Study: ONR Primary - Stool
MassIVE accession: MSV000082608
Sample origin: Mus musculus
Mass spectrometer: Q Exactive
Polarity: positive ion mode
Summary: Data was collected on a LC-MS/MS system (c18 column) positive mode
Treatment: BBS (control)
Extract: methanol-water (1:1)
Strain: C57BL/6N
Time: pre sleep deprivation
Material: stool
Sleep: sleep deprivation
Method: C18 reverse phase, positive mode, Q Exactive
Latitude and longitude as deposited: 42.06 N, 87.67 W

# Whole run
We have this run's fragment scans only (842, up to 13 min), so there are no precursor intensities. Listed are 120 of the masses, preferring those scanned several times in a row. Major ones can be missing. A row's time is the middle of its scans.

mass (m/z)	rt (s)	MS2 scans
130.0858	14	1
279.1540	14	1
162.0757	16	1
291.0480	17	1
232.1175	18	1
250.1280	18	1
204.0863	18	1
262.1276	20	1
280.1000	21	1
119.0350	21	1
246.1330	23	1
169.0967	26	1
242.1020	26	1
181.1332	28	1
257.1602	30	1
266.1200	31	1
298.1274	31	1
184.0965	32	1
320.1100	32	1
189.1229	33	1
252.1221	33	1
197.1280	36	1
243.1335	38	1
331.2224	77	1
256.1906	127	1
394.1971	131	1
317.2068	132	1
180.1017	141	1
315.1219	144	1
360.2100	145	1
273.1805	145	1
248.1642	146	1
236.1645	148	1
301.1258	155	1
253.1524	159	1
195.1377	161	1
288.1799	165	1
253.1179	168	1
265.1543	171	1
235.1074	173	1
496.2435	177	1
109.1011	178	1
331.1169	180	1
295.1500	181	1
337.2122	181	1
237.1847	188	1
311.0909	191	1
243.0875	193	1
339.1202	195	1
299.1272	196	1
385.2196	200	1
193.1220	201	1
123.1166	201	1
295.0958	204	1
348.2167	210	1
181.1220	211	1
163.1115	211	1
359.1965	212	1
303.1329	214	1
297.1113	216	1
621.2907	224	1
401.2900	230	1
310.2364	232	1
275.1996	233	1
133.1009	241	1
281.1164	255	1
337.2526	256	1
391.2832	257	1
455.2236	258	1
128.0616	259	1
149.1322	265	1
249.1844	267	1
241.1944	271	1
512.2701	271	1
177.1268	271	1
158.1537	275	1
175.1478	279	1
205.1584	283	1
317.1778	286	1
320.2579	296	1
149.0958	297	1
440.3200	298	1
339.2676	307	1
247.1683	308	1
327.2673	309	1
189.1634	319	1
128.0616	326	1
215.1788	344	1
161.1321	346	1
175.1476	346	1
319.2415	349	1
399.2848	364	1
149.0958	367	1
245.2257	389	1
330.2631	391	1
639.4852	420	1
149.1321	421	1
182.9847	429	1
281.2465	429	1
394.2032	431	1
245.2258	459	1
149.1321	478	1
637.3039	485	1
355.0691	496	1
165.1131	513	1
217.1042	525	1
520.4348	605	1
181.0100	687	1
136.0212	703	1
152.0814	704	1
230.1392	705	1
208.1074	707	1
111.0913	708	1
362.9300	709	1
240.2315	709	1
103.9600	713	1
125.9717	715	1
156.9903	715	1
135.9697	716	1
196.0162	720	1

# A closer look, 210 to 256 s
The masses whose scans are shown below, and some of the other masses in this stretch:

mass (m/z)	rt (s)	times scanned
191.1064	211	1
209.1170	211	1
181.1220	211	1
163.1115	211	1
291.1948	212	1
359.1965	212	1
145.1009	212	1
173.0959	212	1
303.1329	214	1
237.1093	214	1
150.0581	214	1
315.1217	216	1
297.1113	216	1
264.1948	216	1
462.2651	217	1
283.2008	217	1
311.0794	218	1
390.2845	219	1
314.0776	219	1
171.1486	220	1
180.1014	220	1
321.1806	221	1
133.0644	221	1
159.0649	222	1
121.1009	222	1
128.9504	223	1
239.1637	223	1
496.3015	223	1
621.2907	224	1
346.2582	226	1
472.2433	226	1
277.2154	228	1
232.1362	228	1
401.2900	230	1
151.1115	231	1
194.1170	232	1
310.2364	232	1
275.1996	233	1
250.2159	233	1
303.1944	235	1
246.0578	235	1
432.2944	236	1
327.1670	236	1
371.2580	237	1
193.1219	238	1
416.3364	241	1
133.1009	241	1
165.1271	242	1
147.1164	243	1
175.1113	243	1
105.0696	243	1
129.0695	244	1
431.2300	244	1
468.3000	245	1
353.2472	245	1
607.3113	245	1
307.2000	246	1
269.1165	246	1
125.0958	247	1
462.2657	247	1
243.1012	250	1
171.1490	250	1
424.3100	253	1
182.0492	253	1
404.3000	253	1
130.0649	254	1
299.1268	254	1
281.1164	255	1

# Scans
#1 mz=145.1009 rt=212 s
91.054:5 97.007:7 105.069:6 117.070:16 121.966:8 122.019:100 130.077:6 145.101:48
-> Losses from the precursor: C2H4 to 117.070. The ion is C11H13+. Much of the strong signal is not assigned to this ion.

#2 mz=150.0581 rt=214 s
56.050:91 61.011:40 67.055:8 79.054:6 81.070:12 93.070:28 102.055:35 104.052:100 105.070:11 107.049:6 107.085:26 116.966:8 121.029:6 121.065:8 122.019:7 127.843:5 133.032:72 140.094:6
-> Losses from the precursor: NH3 to 133.032, CH2O2 to 104.052, CH4S to 102.055. Tentatively Methionine, CSCCC(N)C(=O)O (C5H11NO2S, [M+H]+). (p = 0.69). Likely class: Carboxylic acids and derivatives.
Chance of each structure for C5H11NO2S [M+H]+:
- Methionine, CSCCC(N)C(=O)O, p=0.69
- not listed, p=0.31

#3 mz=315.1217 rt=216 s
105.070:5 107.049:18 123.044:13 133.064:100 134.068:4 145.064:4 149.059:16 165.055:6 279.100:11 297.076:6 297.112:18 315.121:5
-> Losses from the precursor: H2O to 297.112, 2 H2O to 279.100. Ion C18H19O5+, likely [M+H]+ of C18H18O5; structure open. (p = 0.98). Likely class: Furanoid lignans.
Chance of each structure for C18H18O5 [M+H]+:
- 5-Hydroxyenterolactone, O=C1OCC(Cc2cccc(O)c2)C1Cc1cc(O)cc(O)c1, p=0.26
- 4'-Hydroxyenterolactone, O=C1OCC(Cc2ccc(O)c(O)c2)C1Cc1cccc(O)c1, p=0.10
- 4-Hydroxyenterolactone, O=C1OCC(Cc2cccc(O)c2)C1Cc1ccc(O)c(O)c1, p=0.08
- 6'-Hydroxyenterolactone, O=C1OCC(Cc2cc(O)ccc2O)C1Cc1cccc(O)c1, p=0.04
- 6-Hydroxyenterolactone, O=C1OCC(Cc2cccc(O)c2)C1Cc1cc(O)ccc1O, p=0.04
- not listed, p=0.48

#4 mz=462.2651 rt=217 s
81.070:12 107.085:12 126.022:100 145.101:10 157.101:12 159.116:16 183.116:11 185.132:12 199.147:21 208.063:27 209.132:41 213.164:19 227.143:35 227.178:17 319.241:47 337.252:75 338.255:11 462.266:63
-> Ion formula probably C26H40NO4S+. (p = 0.64)

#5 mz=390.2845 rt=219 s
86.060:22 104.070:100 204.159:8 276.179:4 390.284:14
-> Ion formula probably C20H40NO6+. Another ion of the same compound would help confirm this. (p = 0.62)

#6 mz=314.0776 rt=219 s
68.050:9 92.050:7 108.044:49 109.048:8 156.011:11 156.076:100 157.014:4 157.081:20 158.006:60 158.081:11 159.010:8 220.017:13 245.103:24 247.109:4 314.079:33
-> Fragments with one fitting formula: 158.081 C7H12NO3+, 156.076 C6H10N3O2+, 108.044 C6H6NO+, 92.050 C6H6N+, 68.050 C4H6N+. No confident formula. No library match.

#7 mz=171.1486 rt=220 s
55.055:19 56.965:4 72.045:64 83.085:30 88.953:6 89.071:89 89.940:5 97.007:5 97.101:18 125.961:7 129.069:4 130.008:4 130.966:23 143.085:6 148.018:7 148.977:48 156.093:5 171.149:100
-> Assigned ions: 89.071 C3H9N2O+, 72.045 C3H6NO+. Ion C9H19N2O+, likely [M+H]+ of C9H18N2O; structure open. (p = 0.88).
Chance of each structure for C9H18N2O [M+H]+:
- 3-Cyclohexyl-1,1-dimethylurea, CN(C)C(=O)NC1CCCCC1, p=0.34
- not listed, p=0.66

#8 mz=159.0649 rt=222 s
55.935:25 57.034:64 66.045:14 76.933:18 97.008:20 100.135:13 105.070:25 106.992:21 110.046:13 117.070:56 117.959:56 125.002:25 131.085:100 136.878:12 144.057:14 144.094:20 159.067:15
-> Ion formula probably C7H11O4+. This scan alone may not settle the call.

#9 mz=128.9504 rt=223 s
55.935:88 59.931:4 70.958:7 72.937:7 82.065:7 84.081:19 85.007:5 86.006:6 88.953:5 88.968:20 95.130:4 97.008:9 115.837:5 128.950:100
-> Likely inorganic or metal-containing ion. (p = 0.80)

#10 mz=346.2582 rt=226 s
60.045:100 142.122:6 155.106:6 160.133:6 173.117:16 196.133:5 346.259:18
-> Ion formula probably C18H36NO5+. This scan alone may not settle the call. (p = 0.74)

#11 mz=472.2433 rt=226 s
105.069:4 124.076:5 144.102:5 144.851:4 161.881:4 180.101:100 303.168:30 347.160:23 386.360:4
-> Ion formula probably C25H34N3O6+. Another ion of the same compound would help confirm this. (p = 0.80)

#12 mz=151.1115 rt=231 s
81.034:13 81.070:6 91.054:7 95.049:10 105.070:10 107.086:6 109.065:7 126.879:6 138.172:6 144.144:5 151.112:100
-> Losses from the precursor: C3H6 to 109.065, C2H6O to 105.070, C4H8 to 95.049. Probably FA 10:2, C10H16O2, as [M+H-H2O]+. (p = 0.70)

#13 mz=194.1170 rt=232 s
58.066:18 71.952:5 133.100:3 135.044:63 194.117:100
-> Losses from the precursor: C3H9N to 135.044. [M]+ of C11H16NO2; a weak lead is (4-carboxyphenyl)methyl-trimethylazanium, C[N+](C)(C)Cc1ccc(C(=O)O)cc1 or something close to it. (p = 0.52).
Chance of each structure for C11H16NO2 [M]+:
- (4-carboxyphenyl)methyl-trimethylazanium, C[N+](C)(C)Cc1ccc(C(=O)O)cc1, p=0.49
- (3-carboxyphenyl)methyl-trimethylazanium, C[N+](C)(C)Cc1cccc(C(=O)O)c1, p=0.06
- not listed, p=0.45

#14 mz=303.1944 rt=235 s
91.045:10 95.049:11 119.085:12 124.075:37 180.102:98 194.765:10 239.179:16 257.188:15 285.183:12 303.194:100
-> Losses from the precursor: H2O to 285.183, CH2O2 to 257.188, CH2O2 + H2O to 239.179. The ion is C19H27O3+. This scan alone may not settle the call.

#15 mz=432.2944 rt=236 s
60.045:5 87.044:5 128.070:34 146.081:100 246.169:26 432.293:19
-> Ion formula probably C22H42NO7+. This scan alone may not settle the call. (p = 0.74)

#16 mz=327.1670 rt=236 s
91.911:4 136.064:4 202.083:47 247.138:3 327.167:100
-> Ion C17H24N2NaO3+, likely [M+Na]+ of C17H24N2O3; structure open. (p = 0.83).
Chance of each structure for C17H24N2O3 [M+Na]+:
- Tilisolol, Cn1cc(OCC(O)CNC(C)(C)C)c2ccccc2c1=O, p=0.10
- not listed, p=0.90

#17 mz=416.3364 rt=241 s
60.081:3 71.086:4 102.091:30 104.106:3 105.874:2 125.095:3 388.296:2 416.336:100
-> Ion formula probably C23H46NO5+. This scan alone may not settle the call. (p = 0.83)

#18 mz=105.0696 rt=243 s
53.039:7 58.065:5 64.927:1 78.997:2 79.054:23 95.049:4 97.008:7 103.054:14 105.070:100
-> The ion is C8H9+. This scan alone may not settle the call. (p = 0.97).
Chance of each structure for C8H10O [M+H-H2O]+:
- 1-Phenylethanol, CC(O)c1ccccc1, p=0.30
- 2-Phenylethanol, OCCc1ccccc1, p=0.08
- not listed, p=0.62

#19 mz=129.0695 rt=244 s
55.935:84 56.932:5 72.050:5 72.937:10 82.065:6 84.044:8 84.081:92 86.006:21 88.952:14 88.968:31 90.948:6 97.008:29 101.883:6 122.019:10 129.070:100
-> No confident formula. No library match.

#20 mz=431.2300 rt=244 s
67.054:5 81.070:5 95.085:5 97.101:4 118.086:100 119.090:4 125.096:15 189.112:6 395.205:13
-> Fragments with one fitting formula: 125.096 C8H13O+, 118.086 C5H12NO2+, 81.070 C6H9+. No confident formula. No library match.

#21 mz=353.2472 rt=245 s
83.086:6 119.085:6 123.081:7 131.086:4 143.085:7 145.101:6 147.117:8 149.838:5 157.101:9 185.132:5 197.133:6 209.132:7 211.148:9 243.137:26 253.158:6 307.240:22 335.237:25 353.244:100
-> Losses from the precursor: H2O to 335.237. Fragments with one fitting formula: 157.101 C12H13+, 147.117 C11H15+, 143.085 C11H11+, 123.081 C8H11O+, 119.085 C9H11+. No confident formula. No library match.

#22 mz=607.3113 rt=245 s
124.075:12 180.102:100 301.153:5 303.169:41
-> Ion formula probably C33H43N4O7+. (p = 0.72) Likely class: Tetrapyrroles and derivatives.

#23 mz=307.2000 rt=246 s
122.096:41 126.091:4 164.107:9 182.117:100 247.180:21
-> Losses from the precursor: C2H4O2 to 247.180. Assigned product ions: 182.117 C10H16NO2+, 122.096 C8H12N+. Ion formula probably C17H27N2O3+. (p = 0.51)

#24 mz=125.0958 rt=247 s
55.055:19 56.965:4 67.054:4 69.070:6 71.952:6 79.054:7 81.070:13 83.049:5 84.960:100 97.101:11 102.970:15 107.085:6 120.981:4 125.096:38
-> Losses from the precursor: CO to 97.101. Ion formula probably C8H13O+. May be an in-source fragment. Much of the strong signal is not assigned to this ion.

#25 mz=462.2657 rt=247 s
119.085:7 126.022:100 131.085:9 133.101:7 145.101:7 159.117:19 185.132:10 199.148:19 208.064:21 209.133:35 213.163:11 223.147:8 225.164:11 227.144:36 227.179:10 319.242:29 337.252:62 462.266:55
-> Fragments: 337.252 C24H33O+, 227.144 C16H19O+, 126.022 C2H8NO3S+. Ion formula probably C26H40NO4S+. (p = 0.64)

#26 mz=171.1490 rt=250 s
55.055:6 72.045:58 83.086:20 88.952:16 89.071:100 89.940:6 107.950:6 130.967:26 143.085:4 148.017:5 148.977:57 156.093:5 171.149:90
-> Peaks explained: 89.071 C3H9N2O+, 83.086 C6H11+, 72.045 C3H6NO+, 55.055 C4H7+. Tentatively 3-Cyclohexyl-1,1-dimethylurea, CN(C)C(=O)NC1CCCCC1 (C9H18N2O, [M+H]+). (p = 0.58).
Chance of each structure for C9H18N2O [M+H]+:
- 3-Cyclohexyl-1,1-dimethylurea, CN(C)C(=O)NC1CCCCC1, p=0.58
- not listed, p=0.42

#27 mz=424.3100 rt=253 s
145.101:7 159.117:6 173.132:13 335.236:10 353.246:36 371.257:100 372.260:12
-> Fragments with one fitting formula: 173.132 C13H17+, 159.117 C12H15+, 145.101 C11H13+. No confident formula. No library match.

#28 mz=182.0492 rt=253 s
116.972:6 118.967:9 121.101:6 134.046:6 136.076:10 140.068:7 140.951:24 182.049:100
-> Losses from the precursor: CH4S to 134.046. Ion formula probably C6H8N5S+. This scan alone may not settle the call.

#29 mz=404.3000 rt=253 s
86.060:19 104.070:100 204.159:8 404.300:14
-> Ion formula probably C21H42NO6+. Another ion of the same compound would help confirm this. (p = 0.56)

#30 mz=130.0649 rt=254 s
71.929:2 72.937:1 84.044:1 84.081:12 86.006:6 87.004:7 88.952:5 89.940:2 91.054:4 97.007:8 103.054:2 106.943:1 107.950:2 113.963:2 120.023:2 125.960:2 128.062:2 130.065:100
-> Losses from the precursor: HCN to 103.054. Ion formula probably C9H8N+. This spectrum alone may not be enough to confirm it.

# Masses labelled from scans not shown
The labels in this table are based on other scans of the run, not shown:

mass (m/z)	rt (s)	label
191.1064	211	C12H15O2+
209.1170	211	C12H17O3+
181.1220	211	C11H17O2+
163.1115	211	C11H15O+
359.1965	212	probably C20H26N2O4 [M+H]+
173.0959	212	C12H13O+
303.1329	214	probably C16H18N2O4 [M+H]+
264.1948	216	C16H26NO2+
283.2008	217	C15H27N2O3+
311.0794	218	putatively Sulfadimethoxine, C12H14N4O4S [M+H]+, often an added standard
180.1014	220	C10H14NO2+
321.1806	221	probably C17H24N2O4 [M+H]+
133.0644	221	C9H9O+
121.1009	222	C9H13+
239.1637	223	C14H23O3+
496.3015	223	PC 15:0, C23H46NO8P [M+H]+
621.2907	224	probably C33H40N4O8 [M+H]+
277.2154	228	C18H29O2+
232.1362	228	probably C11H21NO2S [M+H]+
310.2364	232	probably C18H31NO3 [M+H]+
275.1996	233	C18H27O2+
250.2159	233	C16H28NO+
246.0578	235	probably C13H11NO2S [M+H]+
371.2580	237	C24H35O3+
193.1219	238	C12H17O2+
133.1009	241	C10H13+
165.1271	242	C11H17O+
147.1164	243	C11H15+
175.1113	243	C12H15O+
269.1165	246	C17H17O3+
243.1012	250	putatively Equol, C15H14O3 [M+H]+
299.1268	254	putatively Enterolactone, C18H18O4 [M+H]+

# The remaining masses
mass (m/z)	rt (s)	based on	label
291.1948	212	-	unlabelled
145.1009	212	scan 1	probably C11H13+ (the spectrum may be mixed)
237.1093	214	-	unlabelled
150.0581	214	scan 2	tentatively Methionine, C5H11NO2S [M+H]+
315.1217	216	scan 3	probably C18H18O5 [M+H]+
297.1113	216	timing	probably [M+H-H2O]+ of the molecule that gives 315.1217 (C18H18O5)
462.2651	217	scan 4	tentatively C26H40NO4S+
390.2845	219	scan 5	tentatively C20H40NO6+
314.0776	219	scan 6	unlabelled
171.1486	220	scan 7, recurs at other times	probably C9H18N2O [M+H]+ (perhaps background, or a peak's tail)
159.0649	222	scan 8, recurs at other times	tentatively C7H11O4+ (perhaps background, or a peak's tail)
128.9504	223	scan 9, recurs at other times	probably an inorganic or metal-containing ion (perhaps background, or a peak's tail)
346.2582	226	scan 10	tentatively C18H36NO5+
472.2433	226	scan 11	tentatively C25H34N3O6+
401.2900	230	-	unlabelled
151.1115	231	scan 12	likely FA 10:2, C10H16O2 [M+H-H2O]+
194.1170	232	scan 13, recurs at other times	tentatively (4-carboxyphenyl)methyl-trimethylazanium or an isomer, C11H16NO2 [M]+, usually a lab contaminant (perhaps background, or a peak's tail)
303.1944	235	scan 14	probably C19H27O3+
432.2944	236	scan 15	tentatively C22H42NO7+
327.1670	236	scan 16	probably C17H24N2O3 [M+Na]+
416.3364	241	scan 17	tentatively C23H46NO5+
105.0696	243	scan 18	probably C8H9+
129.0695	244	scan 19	unlabelled
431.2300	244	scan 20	unlabelled
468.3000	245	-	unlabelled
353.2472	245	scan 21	unlabelled
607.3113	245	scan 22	tentatively C33H43N4O7+
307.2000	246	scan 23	tentatively C17H27N2O3+
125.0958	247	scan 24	tentatively C8H13O+ (the spectrum may be mixed)
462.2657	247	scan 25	tentatively C26H40NO4S+
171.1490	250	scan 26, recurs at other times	tentatively 3-Cyclohexyl-1,1-dimethylurea, C9H18N2O [M+H]+ (perhaps background, or a peak's tail)
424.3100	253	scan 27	unlabelled
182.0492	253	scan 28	tentatively C6H8N5S+
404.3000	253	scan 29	tentatively C21H42NO6+
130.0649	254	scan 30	tentatively C9H8N+
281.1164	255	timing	probably [M+H-H2O]+ of the molecule that gives 299.1268 (putatively Enterolactone)

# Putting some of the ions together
- At 216 s, 2 masses probably come from one molecule, C18H18O5: 315.1217 [M+H]+ and 297.1113 [M+H-H2O]+.
- At 254 s, 2 masses probably come from one molecule, putatively Enterolactone (C18H18O4): 299.1268 [M+H]+ and 281.1164 [M+H-H2O]+.